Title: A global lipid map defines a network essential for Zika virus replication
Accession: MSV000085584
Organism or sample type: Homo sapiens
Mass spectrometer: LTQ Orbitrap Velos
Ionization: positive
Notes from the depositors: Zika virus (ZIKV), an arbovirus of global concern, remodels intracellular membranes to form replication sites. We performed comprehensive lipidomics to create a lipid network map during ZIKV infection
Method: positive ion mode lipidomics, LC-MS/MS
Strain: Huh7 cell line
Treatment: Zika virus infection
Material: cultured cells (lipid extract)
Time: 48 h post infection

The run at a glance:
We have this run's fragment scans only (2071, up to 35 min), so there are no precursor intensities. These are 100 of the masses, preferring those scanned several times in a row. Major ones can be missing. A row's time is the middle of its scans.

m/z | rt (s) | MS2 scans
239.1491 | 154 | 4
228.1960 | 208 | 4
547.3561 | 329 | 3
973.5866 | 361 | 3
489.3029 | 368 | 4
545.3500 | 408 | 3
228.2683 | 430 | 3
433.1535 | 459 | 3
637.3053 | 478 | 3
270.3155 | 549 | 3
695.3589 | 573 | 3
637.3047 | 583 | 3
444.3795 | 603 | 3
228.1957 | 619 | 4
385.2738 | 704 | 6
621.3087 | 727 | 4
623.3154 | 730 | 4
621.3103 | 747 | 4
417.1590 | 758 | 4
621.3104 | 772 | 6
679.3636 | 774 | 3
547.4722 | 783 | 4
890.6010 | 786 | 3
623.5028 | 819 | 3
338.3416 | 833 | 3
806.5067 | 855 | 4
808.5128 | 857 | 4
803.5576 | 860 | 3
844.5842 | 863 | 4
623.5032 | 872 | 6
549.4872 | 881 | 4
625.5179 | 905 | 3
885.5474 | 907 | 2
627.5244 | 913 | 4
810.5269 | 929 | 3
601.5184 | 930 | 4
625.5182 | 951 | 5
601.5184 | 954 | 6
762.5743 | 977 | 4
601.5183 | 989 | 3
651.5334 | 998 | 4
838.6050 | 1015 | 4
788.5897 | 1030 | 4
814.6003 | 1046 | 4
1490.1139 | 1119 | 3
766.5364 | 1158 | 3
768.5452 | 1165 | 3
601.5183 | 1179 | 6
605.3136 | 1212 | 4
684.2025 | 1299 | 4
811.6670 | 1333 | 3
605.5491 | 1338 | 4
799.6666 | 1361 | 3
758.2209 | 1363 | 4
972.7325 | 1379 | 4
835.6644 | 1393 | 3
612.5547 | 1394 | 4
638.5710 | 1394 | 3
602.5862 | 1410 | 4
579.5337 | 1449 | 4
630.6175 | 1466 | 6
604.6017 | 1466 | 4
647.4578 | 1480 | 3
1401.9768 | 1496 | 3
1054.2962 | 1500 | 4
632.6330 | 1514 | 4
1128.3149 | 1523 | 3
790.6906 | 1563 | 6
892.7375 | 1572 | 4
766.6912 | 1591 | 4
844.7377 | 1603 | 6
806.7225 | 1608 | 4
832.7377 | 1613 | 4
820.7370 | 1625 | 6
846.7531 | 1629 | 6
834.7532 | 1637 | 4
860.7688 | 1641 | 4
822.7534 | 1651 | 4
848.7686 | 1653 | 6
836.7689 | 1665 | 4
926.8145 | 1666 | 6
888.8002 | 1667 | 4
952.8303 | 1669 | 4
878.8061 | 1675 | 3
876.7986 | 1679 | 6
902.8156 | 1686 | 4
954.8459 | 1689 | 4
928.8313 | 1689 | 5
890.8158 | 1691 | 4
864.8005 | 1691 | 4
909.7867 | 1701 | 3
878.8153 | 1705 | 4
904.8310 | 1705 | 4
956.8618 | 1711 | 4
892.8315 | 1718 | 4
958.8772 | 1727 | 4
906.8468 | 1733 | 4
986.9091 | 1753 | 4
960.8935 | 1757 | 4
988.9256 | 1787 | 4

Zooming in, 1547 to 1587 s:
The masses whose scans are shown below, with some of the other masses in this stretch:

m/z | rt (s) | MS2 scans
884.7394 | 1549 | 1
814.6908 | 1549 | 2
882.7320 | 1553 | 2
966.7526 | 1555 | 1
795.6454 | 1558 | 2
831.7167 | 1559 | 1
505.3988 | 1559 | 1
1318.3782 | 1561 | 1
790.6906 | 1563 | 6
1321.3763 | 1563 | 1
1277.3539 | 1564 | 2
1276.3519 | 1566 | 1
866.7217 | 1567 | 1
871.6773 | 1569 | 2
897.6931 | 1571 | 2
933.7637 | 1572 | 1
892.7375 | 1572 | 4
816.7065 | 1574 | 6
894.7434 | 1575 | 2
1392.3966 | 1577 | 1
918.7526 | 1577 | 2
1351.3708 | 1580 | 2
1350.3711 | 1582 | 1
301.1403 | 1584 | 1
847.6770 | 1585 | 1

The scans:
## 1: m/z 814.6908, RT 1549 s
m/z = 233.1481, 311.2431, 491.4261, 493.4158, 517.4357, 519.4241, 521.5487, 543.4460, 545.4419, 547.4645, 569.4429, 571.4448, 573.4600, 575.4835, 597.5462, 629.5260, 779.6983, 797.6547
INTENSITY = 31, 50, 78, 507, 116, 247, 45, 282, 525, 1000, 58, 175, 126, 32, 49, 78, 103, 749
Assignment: Best ion formula, uncertain: C51H92NO6+.

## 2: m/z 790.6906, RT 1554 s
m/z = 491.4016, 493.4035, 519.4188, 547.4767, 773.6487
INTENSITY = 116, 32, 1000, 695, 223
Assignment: Best ion formula, uncertain: C49H92NO6+.

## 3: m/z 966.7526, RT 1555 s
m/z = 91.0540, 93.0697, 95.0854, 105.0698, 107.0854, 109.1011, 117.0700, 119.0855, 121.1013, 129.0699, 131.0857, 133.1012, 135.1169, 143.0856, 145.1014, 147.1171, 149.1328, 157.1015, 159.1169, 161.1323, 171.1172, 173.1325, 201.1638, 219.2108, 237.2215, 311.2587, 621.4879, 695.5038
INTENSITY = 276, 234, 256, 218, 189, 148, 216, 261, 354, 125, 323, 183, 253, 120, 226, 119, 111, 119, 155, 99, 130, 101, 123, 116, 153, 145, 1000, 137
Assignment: triacylglycerol; TG 60:13; C63H96O6; [M+NH4]+.
Peak formulas, by exact mass:
  695.5038 = C47H67O4+
  621.4879 = C41H65O4+
  311.2587 = C19H35O3+
  237.2215 = C16H29O+
  219.2108 = C16H27+
  201.1638 = C15H21+
  173.1325 = C13H17+
  171.1172 = C13H15+
  161.1323 = C12H17+
  159.1169 = C12H15+
  157.1015 = C12H13+
  149.1328 = C11H17+
  147.1171 = C11H15+
  145.1014 = C11H13+
  143.0856 = C11H11+
  135.1169 = C10H15+
  133.1012 = C10H13+
  131.0857 = C10H11+
  129.0699 = C10H9+
  121.1013 = C9H13+
  119.0855 = C9H11+
  117.0700 = C9H9+
  109.1011 = C8H13+
  107.0854 = C8H11+
  105.0698 = C8H9+
  95.0854 = C7H11+
  93.0697 = C7H9+
  91.0540 = C7H7+

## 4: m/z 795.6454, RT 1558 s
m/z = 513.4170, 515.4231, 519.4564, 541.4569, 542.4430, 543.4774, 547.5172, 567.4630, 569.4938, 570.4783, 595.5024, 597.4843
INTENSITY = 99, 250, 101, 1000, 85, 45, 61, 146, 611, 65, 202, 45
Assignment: The ion is C49H88NaO6+. This scan alone may not settle the call.

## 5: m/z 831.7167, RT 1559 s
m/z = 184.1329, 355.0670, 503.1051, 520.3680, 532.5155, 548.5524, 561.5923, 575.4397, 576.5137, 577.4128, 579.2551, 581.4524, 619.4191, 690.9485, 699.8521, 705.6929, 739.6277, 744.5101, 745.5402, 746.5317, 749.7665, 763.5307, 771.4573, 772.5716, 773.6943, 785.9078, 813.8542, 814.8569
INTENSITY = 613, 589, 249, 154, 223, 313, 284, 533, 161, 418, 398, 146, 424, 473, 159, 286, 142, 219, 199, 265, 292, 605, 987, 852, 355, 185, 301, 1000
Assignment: Best ion formula, uncertain: C51H95N2O6+. Another ion of the same compound would help confirm this.

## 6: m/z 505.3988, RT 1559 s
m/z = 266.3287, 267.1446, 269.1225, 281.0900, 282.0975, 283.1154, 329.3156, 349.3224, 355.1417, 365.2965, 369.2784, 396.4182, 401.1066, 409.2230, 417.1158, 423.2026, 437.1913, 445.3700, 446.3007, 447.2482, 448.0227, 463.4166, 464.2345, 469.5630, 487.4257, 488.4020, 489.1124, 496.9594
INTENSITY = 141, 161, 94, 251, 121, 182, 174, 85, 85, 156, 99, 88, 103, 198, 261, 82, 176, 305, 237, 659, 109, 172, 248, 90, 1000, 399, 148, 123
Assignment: Best ion formula, uncertain: C30H53N2O4+. This scan alone may not settle the call.

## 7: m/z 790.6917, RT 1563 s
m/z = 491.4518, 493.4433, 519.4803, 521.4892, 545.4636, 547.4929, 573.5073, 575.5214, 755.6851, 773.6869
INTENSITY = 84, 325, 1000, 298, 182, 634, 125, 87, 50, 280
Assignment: Best ion formula, uncertain: C49H92NO6+.

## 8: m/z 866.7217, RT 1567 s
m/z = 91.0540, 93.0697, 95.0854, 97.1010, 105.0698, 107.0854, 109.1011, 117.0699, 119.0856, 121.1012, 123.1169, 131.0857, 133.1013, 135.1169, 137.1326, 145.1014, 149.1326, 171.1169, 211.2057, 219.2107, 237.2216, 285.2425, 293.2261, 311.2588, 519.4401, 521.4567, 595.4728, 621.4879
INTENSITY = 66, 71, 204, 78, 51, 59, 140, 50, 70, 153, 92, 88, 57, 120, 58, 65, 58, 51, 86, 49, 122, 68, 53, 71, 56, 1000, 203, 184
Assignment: Level 3: TG 52:7 | C55H92O6 | [M+NH4]+. Only the total of carbons and double bonds is known.
Peak formulas, by exact mass:
  621.4879 = C41H65O4+
  595.4728 = C39H63O4+
  521.4567 = C33H61O4+
  519.4401 = C33H59O4+
  311.2588 = C19H35O3+
  293.2261 = C22H29+
  285.2425 = C17H33O3+
  237.2216 = C16H29O+
  219.2107 = C16H27+
  211.2057 = C14H27O+
  171.1169 = C13H15+
  149.1326 = C11H17+
  145.1014 = C11H13+
  137.1326 = C10H17+
  135.1169 = C10H15+
  133.1013 = C10H13+
  131.0857 = C10H11+
  123.1169 = C9H15+
  121.1012 = C9H13+
  119.0856 = C9H11+
  117.0699 = C9H9+
  109.1011 = C8H13+
  107.0854 = C8H11+
  105.0698 = C8H9+
  97.1010 = C7H13+
  95.0854 = C7H11+
  93.0697 = C7H9+
  91.0540 = C7H7+

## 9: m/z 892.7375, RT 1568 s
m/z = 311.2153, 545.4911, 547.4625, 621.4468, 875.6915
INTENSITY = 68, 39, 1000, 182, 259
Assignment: The ion is C57H98NO6+.

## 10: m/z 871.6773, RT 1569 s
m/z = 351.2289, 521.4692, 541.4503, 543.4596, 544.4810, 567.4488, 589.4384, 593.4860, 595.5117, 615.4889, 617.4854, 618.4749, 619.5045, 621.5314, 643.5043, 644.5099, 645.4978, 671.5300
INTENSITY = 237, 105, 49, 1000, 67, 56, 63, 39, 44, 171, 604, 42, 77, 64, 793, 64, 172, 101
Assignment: Comes out with scan 8, and together they fit one molecule, C55H92O6, as [M+NH4]+ there and [M+Na]+ here. So this ion is probably C55H92NaO6+.

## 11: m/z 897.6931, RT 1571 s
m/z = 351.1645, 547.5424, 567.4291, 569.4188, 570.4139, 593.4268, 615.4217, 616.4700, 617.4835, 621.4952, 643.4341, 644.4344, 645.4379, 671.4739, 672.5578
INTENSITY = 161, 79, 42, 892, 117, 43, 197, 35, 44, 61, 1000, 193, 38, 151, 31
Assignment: C57H94NaO6+; most likely C57H94O6 as [M+Na]+. No structure assigned. This scan alone may not settle the call.
Peak formulas, by exact mass:
  643.4341 = C40H60NaO5+
  547.5424 = C35H72NaO2+

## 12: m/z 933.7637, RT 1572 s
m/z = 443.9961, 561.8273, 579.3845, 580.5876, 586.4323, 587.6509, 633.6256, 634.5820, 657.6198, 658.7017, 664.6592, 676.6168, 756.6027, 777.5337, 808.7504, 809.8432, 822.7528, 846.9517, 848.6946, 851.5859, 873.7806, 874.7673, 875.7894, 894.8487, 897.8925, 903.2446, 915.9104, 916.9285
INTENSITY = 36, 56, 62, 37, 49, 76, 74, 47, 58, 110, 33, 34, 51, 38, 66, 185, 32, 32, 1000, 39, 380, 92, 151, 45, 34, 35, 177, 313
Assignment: Best ion formula, uncertain: C59H101N2O6+. Another ion of the same compound would help confirm this.
Peak formulas, by exact mass:
  874.7673 = C58H100NO4+ (CHNO2 lost)
  848.6946 = C58H90NO3+
  657.6198 = C44H81O3+
  587.6509 = C42H83+

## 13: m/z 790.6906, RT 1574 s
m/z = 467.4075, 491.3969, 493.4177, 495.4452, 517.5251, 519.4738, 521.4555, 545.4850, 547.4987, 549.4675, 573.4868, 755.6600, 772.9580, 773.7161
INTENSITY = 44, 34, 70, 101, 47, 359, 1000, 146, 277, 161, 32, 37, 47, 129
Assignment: Best ion formula, uncertain: C49H92NO6+.

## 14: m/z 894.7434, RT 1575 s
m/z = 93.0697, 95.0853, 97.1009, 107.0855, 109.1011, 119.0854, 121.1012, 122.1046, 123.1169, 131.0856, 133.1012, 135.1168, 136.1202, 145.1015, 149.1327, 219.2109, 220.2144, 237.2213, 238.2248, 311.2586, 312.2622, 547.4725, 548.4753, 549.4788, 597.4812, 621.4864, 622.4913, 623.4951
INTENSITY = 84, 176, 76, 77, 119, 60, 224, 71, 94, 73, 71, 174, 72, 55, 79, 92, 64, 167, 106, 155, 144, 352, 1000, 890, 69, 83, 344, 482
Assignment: The ion is C57H98NO6+. What was isolated is the M+2 isotope of that ion.

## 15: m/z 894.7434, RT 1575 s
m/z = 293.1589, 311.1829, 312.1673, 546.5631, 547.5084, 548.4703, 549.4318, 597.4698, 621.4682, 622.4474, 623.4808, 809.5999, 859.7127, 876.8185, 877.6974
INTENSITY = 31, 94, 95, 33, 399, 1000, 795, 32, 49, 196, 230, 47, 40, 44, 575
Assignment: Best ion formula, uncertain: C57H98NO6+. What was isolated is the M+2 isotope of that ion.

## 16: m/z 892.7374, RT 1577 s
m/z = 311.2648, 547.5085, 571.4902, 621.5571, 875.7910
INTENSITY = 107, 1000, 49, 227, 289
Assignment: Comes out with scan 11, and the two masses fit one molecule, C57H94O6, as [M+Na]+ there and [M+NH4]+ here. That would make the ion C57H98NO6+.
Peak formulas, by exact mass:
  547.5085 = C36H67O3+

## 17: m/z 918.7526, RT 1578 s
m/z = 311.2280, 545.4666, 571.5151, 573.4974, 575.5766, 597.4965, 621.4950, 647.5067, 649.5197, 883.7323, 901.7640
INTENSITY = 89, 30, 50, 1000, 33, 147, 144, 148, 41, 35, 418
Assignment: Best ion formula, uncertain: C59H100NO6+. This scan alone may not settle the call.
Peak formulas, by exact mass:
  649.5197 = C43H69O4+
  621.4950 = C37H67NO6+•

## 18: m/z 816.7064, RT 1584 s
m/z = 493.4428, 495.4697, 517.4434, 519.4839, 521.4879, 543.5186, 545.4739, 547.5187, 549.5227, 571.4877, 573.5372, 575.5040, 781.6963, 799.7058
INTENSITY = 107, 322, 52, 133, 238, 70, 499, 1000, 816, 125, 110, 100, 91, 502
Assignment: Best ion formula, uncertain: C51H94NO6+.

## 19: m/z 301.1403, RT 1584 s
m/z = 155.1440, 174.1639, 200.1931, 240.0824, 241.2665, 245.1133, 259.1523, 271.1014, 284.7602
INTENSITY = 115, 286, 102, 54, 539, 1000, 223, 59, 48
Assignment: C16H22NaO4+; most likely C16H22O4 as [M+Na]+. No structure assigned.

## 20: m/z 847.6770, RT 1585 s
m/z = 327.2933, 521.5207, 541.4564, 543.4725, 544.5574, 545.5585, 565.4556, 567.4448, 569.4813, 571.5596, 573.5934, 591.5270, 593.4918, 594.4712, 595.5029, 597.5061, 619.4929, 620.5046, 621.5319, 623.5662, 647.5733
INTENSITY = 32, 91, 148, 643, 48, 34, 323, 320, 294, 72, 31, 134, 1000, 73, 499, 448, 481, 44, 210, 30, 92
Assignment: The ion is C53H92NaO6+. Another ion of the same compound would help confirm this.

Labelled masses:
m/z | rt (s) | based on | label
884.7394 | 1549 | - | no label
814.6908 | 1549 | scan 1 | tentatively C51H92NO6+
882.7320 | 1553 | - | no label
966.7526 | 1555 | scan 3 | TG 60:13, C63H96O6 [M+NH4]+
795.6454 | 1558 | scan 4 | probably C49H88NaO6+
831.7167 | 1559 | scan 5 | tentatively C51H95N2O6+
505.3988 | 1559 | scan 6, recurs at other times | tentatively C30H53N2O4+ (perhaps background, or a peak's tail)
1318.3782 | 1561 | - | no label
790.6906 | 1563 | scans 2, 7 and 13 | tentatively C49H92NO6+
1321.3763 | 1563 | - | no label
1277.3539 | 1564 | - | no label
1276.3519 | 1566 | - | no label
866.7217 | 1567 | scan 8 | TG 52:7, C55H92O6 [M+NH4]+
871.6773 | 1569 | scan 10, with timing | probably [M+Na]+ of the molecule that gives 866.7217 (TG 52:7)
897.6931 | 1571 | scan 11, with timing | probably [M+Na]+ of the molecule that gives 892.7375 (C57H94O6)
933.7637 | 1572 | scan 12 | tentatively C59H101N2O6+
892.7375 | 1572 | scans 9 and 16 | probably C57H94O6 [M+NH4]+
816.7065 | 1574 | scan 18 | tentatively C51H94NO6+
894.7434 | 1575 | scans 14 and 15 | perhaps an isotope peak of C57H98NO6+
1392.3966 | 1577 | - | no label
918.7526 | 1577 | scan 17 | tentatively C59H100NO6+
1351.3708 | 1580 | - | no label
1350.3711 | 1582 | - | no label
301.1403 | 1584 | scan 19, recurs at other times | probably C16H22O4 [M+Na]+ (perhaps background, or a peak's tail)
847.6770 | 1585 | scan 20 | probably C53H92NaO6+

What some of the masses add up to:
- At 1567 s, 2 masses probably come from one molecule, TG 52:7 (C55H92O6): 866.7217 [M+NH4]+ and 871.6773 [M+Na]+.
- At 1572 s, 2 masses probably come from one molecule, C57H94O6: 892.7375 [M+NH4]+ and 897.6931 [M+Na]+.